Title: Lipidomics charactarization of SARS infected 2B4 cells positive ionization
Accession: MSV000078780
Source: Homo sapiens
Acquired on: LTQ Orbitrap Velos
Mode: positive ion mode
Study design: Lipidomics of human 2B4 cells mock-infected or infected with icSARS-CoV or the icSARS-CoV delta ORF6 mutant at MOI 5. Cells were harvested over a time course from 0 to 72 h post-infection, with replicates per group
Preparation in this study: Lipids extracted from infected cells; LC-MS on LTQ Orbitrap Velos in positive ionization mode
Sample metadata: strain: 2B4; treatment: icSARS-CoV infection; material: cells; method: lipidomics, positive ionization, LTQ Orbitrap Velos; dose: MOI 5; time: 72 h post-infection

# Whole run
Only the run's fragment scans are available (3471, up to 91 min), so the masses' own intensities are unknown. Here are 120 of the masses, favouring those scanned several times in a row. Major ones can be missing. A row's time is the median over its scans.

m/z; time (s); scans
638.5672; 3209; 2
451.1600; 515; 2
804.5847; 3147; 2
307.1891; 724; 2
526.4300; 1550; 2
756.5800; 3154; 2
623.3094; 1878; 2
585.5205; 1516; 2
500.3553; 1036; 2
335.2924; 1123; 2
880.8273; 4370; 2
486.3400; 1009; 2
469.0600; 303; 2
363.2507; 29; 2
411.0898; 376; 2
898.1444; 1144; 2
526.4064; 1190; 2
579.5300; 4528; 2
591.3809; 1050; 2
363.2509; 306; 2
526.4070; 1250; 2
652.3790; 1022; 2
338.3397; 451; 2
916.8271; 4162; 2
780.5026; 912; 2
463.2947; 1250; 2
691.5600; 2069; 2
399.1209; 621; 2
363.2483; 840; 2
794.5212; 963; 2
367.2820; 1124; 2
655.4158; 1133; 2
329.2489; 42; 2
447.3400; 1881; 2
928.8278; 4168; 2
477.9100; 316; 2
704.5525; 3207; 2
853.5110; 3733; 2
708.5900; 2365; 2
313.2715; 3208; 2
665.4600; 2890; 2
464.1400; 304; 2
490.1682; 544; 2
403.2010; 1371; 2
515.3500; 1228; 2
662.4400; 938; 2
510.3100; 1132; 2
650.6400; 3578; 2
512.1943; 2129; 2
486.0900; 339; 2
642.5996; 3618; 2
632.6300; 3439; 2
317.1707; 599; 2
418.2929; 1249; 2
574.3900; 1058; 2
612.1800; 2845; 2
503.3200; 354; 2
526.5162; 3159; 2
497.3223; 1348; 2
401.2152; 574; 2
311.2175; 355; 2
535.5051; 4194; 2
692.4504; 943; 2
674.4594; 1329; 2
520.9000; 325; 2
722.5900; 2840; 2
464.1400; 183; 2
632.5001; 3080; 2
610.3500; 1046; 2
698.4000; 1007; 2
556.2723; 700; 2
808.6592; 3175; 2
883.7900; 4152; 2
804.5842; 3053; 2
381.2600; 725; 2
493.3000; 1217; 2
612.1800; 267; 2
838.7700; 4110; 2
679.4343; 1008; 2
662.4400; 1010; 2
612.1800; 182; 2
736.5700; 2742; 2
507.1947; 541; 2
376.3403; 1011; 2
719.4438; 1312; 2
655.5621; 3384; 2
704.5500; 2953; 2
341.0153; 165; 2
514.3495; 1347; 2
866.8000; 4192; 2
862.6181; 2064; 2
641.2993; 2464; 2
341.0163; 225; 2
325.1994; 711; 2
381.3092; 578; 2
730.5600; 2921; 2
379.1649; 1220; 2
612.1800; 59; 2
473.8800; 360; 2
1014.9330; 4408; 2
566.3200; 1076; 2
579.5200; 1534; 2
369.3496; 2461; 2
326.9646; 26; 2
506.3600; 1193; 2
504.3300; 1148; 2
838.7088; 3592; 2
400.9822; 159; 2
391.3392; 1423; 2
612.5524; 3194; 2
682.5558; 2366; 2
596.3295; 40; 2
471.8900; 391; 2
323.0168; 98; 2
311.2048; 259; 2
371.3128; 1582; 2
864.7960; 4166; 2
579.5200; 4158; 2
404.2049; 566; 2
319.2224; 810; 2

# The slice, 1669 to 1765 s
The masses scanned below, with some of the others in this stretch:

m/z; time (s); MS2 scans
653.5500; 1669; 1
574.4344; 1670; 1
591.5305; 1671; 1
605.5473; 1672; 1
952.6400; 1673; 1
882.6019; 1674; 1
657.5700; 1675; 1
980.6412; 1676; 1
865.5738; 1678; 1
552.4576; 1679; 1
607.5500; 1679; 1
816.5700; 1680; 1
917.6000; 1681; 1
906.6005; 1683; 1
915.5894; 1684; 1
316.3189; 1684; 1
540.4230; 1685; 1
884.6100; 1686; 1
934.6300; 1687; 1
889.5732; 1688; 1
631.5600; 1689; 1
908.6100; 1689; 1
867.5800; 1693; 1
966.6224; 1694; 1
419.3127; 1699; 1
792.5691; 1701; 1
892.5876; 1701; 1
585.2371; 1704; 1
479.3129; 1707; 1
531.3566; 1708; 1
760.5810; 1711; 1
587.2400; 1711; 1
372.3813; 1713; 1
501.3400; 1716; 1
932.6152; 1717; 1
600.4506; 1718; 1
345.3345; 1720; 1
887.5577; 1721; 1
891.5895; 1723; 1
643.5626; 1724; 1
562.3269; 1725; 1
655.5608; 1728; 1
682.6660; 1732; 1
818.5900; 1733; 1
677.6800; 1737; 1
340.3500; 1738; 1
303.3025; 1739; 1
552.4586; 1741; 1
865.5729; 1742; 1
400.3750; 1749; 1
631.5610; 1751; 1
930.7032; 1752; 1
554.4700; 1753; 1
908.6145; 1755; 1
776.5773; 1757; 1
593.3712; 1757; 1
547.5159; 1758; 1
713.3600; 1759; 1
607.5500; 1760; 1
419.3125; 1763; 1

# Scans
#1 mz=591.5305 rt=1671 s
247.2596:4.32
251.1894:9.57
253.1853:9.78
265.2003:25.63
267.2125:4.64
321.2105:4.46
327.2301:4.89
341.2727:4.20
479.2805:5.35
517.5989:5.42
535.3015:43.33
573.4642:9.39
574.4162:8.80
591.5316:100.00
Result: Ion formula C38H71O4+; adduct and structure open. A better scan would help confirm this.

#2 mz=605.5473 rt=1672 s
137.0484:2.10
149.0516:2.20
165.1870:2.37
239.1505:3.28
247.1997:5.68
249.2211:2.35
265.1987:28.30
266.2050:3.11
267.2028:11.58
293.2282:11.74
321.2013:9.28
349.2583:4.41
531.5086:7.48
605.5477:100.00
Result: Ion formula C39H73O4+; adduct and structure open. A better scan would help confirm this.

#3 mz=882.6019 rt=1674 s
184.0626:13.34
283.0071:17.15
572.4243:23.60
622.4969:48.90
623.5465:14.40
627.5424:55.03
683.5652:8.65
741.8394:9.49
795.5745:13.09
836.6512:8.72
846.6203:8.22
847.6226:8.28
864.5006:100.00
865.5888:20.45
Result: Ion formula probably C45H89NO13P+. This ion alone may not settle the call. Estimated probability 0.69.
Peaks:
283.0071 C11H7O9+
572.4243 C28H63NO8P+
627.5424 C38H76O4P+

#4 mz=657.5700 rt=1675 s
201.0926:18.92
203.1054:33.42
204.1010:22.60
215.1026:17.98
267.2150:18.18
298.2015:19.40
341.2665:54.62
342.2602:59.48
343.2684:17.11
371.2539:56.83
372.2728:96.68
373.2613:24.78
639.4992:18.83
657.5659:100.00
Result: Ion formula probably C43H75O4+. The selected precursor is its M+2 isotope peak.

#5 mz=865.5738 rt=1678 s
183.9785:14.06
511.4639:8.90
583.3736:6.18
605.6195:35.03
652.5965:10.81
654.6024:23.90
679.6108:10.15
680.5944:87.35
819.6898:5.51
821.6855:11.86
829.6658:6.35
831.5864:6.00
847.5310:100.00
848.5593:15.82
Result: Ion formula probably C45H86O13P+. This ion alone may not settle the call. Estimated probability 0.54.
Peaks:
605.6195 C41H81O2+

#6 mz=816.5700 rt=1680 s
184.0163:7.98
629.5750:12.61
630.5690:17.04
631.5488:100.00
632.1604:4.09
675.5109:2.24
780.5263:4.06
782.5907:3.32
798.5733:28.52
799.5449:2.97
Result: Likely the lipid PS 38:2 (C44H82NO10P, [M+H]+). A better scan would help confirm this. Estimated probability 0.71.
Peaks:
631.5488 C37H75O7+ (C7H8NO3P lost)

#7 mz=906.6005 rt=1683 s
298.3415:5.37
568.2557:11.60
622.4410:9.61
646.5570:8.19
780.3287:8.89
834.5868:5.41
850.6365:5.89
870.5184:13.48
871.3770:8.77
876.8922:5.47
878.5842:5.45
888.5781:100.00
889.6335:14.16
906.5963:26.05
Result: Ion formula probably C47H89NO13P+. This ion alone may not settle the call.

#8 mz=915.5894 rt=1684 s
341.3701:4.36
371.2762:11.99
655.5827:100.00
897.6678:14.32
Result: A weak lead: PI 40:4, C49H87O13P, [M+H]+. A better scan would help confirm this. Estimated probability 0.68.
Peaks:
371.2762 C21H39O5+
655.5827 C40H79O6+

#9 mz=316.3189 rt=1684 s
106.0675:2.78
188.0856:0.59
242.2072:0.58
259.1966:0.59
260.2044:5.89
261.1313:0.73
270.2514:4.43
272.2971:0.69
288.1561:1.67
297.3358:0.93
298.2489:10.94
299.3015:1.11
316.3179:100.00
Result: Ion formula probably C19H42NO2+. A better scan would help confirm this.

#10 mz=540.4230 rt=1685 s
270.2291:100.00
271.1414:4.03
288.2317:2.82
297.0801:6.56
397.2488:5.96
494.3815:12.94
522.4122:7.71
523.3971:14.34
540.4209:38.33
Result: Ion formula probably C31H58NO6+. A better scan would help confirm this. Some main peaks are unassigned, so the spectrum may be mixed.

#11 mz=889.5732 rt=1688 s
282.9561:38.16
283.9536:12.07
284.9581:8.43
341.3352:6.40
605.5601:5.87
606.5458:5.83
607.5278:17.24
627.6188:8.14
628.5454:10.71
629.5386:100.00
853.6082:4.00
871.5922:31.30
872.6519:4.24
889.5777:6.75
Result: A weak lead: PI 38:3, C47H85O13P, [M+H]+. Estimated probability 0.65.
Peaks:
607.5278 C38H71O5+
889.5777 precursor

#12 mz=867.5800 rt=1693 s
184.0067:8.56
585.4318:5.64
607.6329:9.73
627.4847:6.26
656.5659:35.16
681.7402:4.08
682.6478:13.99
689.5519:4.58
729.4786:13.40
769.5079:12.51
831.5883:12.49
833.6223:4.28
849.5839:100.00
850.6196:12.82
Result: Ion formula probably C47H84N2O10P+. This ion alone may not settle the call. Some main peaks are unassigned, so the spectrum may be mixed.

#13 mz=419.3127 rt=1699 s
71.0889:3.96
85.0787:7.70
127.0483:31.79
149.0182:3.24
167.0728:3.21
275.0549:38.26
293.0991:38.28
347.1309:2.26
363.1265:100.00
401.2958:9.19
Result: Ion formula C26H43O4+; adduct and structure open. A better scan would help confirm this. Some main peaks are unassigned, so the spectrum may be mixed.

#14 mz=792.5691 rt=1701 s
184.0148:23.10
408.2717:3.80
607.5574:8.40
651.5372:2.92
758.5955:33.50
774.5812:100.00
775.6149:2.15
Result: Ion formula probably C42H83NO10P+. A better scan would help confirm this. Some main peaks are unassigned, so the spectrum may be mixed.

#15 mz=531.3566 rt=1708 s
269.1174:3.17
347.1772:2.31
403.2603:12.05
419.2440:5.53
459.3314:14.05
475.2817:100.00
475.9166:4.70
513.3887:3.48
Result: Ion formula probably C32H52O4P+. A better scan would help confirm this. Some main peaks are unassigned, so the spectrum may be mixed.

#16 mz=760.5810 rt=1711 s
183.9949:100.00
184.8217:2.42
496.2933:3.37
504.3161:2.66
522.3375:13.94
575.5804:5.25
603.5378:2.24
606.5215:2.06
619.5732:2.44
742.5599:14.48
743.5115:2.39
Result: Ion formula probably C42H83NO8P+. A better scan would help confirm this.

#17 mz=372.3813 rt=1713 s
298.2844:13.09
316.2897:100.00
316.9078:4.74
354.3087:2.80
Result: Ion formula probably C23H50NO2+. A better scan would help confirm this. Some main peaks are unassigned, so the spectrum may be mixed.

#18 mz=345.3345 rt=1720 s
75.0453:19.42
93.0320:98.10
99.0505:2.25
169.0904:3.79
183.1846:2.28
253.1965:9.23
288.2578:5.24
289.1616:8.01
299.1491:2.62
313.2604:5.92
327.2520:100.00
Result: Ion formula probably C21H45O3+. A better scan would help confirm this.

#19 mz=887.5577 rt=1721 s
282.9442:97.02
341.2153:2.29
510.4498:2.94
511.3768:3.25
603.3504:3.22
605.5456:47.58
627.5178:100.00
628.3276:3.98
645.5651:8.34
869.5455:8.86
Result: Ion C45H85NaO13P+, likely [M+Na]+ of C45H85O13P; structure open. Estimated probability 0.91. Likely class: Glycerophospholipids. A better scan would help confirm this.
Peaks:
282.9442 C4H5NaO11P+
627.5178 C37H71O7+
869.5455 C45H83NaO12P+ (H2O lost)

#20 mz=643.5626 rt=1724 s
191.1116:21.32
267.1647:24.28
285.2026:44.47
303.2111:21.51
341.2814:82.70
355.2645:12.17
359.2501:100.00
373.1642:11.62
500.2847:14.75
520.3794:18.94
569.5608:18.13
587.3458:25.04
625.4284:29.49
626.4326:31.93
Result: Ion formula probably C42H75O4+. A better scan would help confirm this.

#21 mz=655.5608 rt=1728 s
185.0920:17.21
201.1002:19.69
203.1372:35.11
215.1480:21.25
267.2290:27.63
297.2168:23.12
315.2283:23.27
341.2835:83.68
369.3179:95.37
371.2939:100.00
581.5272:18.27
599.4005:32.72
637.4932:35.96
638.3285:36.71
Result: Ion formula probably C43H75O4+. A better scan would help confirm this.

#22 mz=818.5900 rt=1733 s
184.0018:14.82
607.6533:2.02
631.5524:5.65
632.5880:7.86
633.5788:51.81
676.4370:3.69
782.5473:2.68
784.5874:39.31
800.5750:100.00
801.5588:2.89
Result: PS 38:1, C44H84NO10P, [M+H]+; phosphatidylserine by its class-specific fragments.
Peaks:
633.5788 C41H77O4+ (C3H8NO6P lost)
800.5750 C44H83NO9P+ (H2O lost)

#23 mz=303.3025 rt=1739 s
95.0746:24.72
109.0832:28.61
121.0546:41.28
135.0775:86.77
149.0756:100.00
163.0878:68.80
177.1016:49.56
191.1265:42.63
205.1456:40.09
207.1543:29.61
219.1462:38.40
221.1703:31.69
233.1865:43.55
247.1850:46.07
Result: Ion formula C22H39+; adduct and structure open. A better scan would help confirm this. Some main peaks are unassigned, so the spectrum may be mixed.

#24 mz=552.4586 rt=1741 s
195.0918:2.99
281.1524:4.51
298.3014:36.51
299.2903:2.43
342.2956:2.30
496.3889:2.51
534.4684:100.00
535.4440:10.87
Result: Ion formula probably C33H62NO5+. A better scan would help confirm this.

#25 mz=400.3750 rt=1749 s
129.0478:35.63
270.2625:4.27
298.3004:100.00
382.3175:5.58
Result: Ion formula probably C24H50NO3+. A better scan would help confirm this. Some main peaks are unassigned, so the spectrum may be mixed.

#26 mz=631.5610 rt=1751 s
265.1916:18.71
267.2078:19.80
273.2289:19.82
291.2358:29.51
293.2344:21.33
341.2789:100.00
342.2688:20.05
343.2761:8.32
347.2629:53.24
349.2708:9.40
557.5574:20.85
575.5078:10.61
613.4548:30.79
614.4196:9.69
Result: Ion formula probably C41H75O4+. A better scan would help confirm this. Some main peaks are unassigned, so the spectrum may be mixed.

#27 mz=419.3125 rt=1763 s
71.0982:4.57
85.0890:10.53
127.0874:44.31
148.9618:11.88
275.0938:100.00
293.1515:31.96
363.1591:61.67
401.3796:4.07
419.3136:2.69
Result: Ion formula C26H43O4+; adduct and structure open. A better scan would help confirm this. Some main peaks are unassigned, so the spectrum may be mixed.

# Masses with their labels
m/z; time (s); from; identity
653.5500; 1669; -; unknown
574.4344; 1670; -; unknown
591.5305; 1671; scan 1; probably C38H71O4+
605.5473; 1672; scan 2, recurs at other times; probably C39H73O4+ (perhaps background, or a peak's tail)
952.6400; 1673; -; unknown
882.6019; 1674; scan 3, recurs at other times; tentatively C45H89NO13P+ (perhaps background, or a peak's tail)
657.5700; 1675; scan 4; perhaps an isotope peak of C43H75O4+
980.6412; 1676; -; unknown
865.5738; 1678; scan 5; tentatively C45H86O13P+
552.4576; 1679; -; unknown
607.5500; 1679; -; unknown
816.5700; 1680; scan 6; likely PS 38:2, C44H82NO10P [M+H]+
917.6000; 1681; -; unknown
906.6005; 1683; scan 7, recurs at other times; tentatively C47H89NO13P+ (perhaps background, or a peak's tail)
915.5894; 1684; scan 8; tentatively PI 40:4, C49H87O13P [M+H]+
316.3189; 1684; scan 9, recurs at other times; tentatively C19H42NO2+ (perhaps background, or a peak's tail)
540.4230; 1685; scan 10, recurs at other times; tentatively C31H58NO6+ (the spectrum may be mixed) (perhaps background, or a peak's tail)
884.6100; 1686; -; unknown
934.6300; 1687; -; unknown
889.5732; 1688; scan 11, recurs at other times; tentatively PI 38:3, C47H85O13P [M+H]+ (perhaps background, or a peak's tail)
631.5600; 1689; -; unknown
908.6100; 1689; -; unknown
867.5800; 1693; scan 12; tentatively C47H84N2O10P+ (the spectrum may be mixed)
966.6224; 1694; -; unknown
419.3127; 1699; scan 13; probably C26H43O4+ (the spectrum may be mixed)
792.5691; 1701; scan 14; tentatively C42H83NO10P+ (the spectrum may be mixed)
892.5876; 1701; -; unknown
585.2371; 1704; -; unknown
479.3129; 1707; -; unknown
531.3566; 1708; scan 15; tentatively C32H52O4P+ (the spectrum may be mixed)
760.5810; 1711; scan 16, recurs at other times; tentatively C42H83NO8P+ (perhaps background, or a peak's tail)
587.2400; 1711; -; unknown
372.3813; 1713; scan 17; tentatively C23H50NO2+ (the spectrum may be mixed)
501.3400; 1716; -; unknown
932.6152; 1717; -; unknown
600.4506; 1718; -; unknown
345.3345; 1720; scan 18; tentatively C21H45O3+
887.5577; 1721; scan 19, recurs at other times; probably C45H85O13P [M+Na]+ (perhaps background, or a peak's tail)
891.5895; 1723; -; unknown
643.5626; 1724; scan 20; tentatively C42H75O4+
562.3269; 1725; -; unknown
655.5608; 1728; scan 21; tentatively C43H75O4+
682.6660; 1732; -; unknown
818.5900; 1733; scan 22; PS 38:1, C44H84NO10P [M+H]+
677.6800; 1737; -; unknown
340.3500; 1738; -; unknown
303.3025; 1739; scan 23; probably C22H39+ (the spectrum may be mixed)
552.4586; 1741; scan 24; tentatively C33H62NO5+
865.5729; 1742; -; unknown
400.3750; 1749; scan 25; tentatively C24H50NO3+ (the spectrum may be mixed)
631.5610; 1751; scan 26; tentatively C41H75O4+ (the spectrum may be mixed)
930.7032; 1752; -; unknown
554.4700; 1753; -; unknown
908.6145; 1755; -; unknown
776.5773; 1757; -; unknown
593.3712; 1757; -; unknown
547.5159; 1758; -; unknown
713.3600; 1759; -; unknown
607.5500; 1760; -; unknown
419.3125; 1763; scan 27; probably C26H43O4+ (the spectrum may be mixed)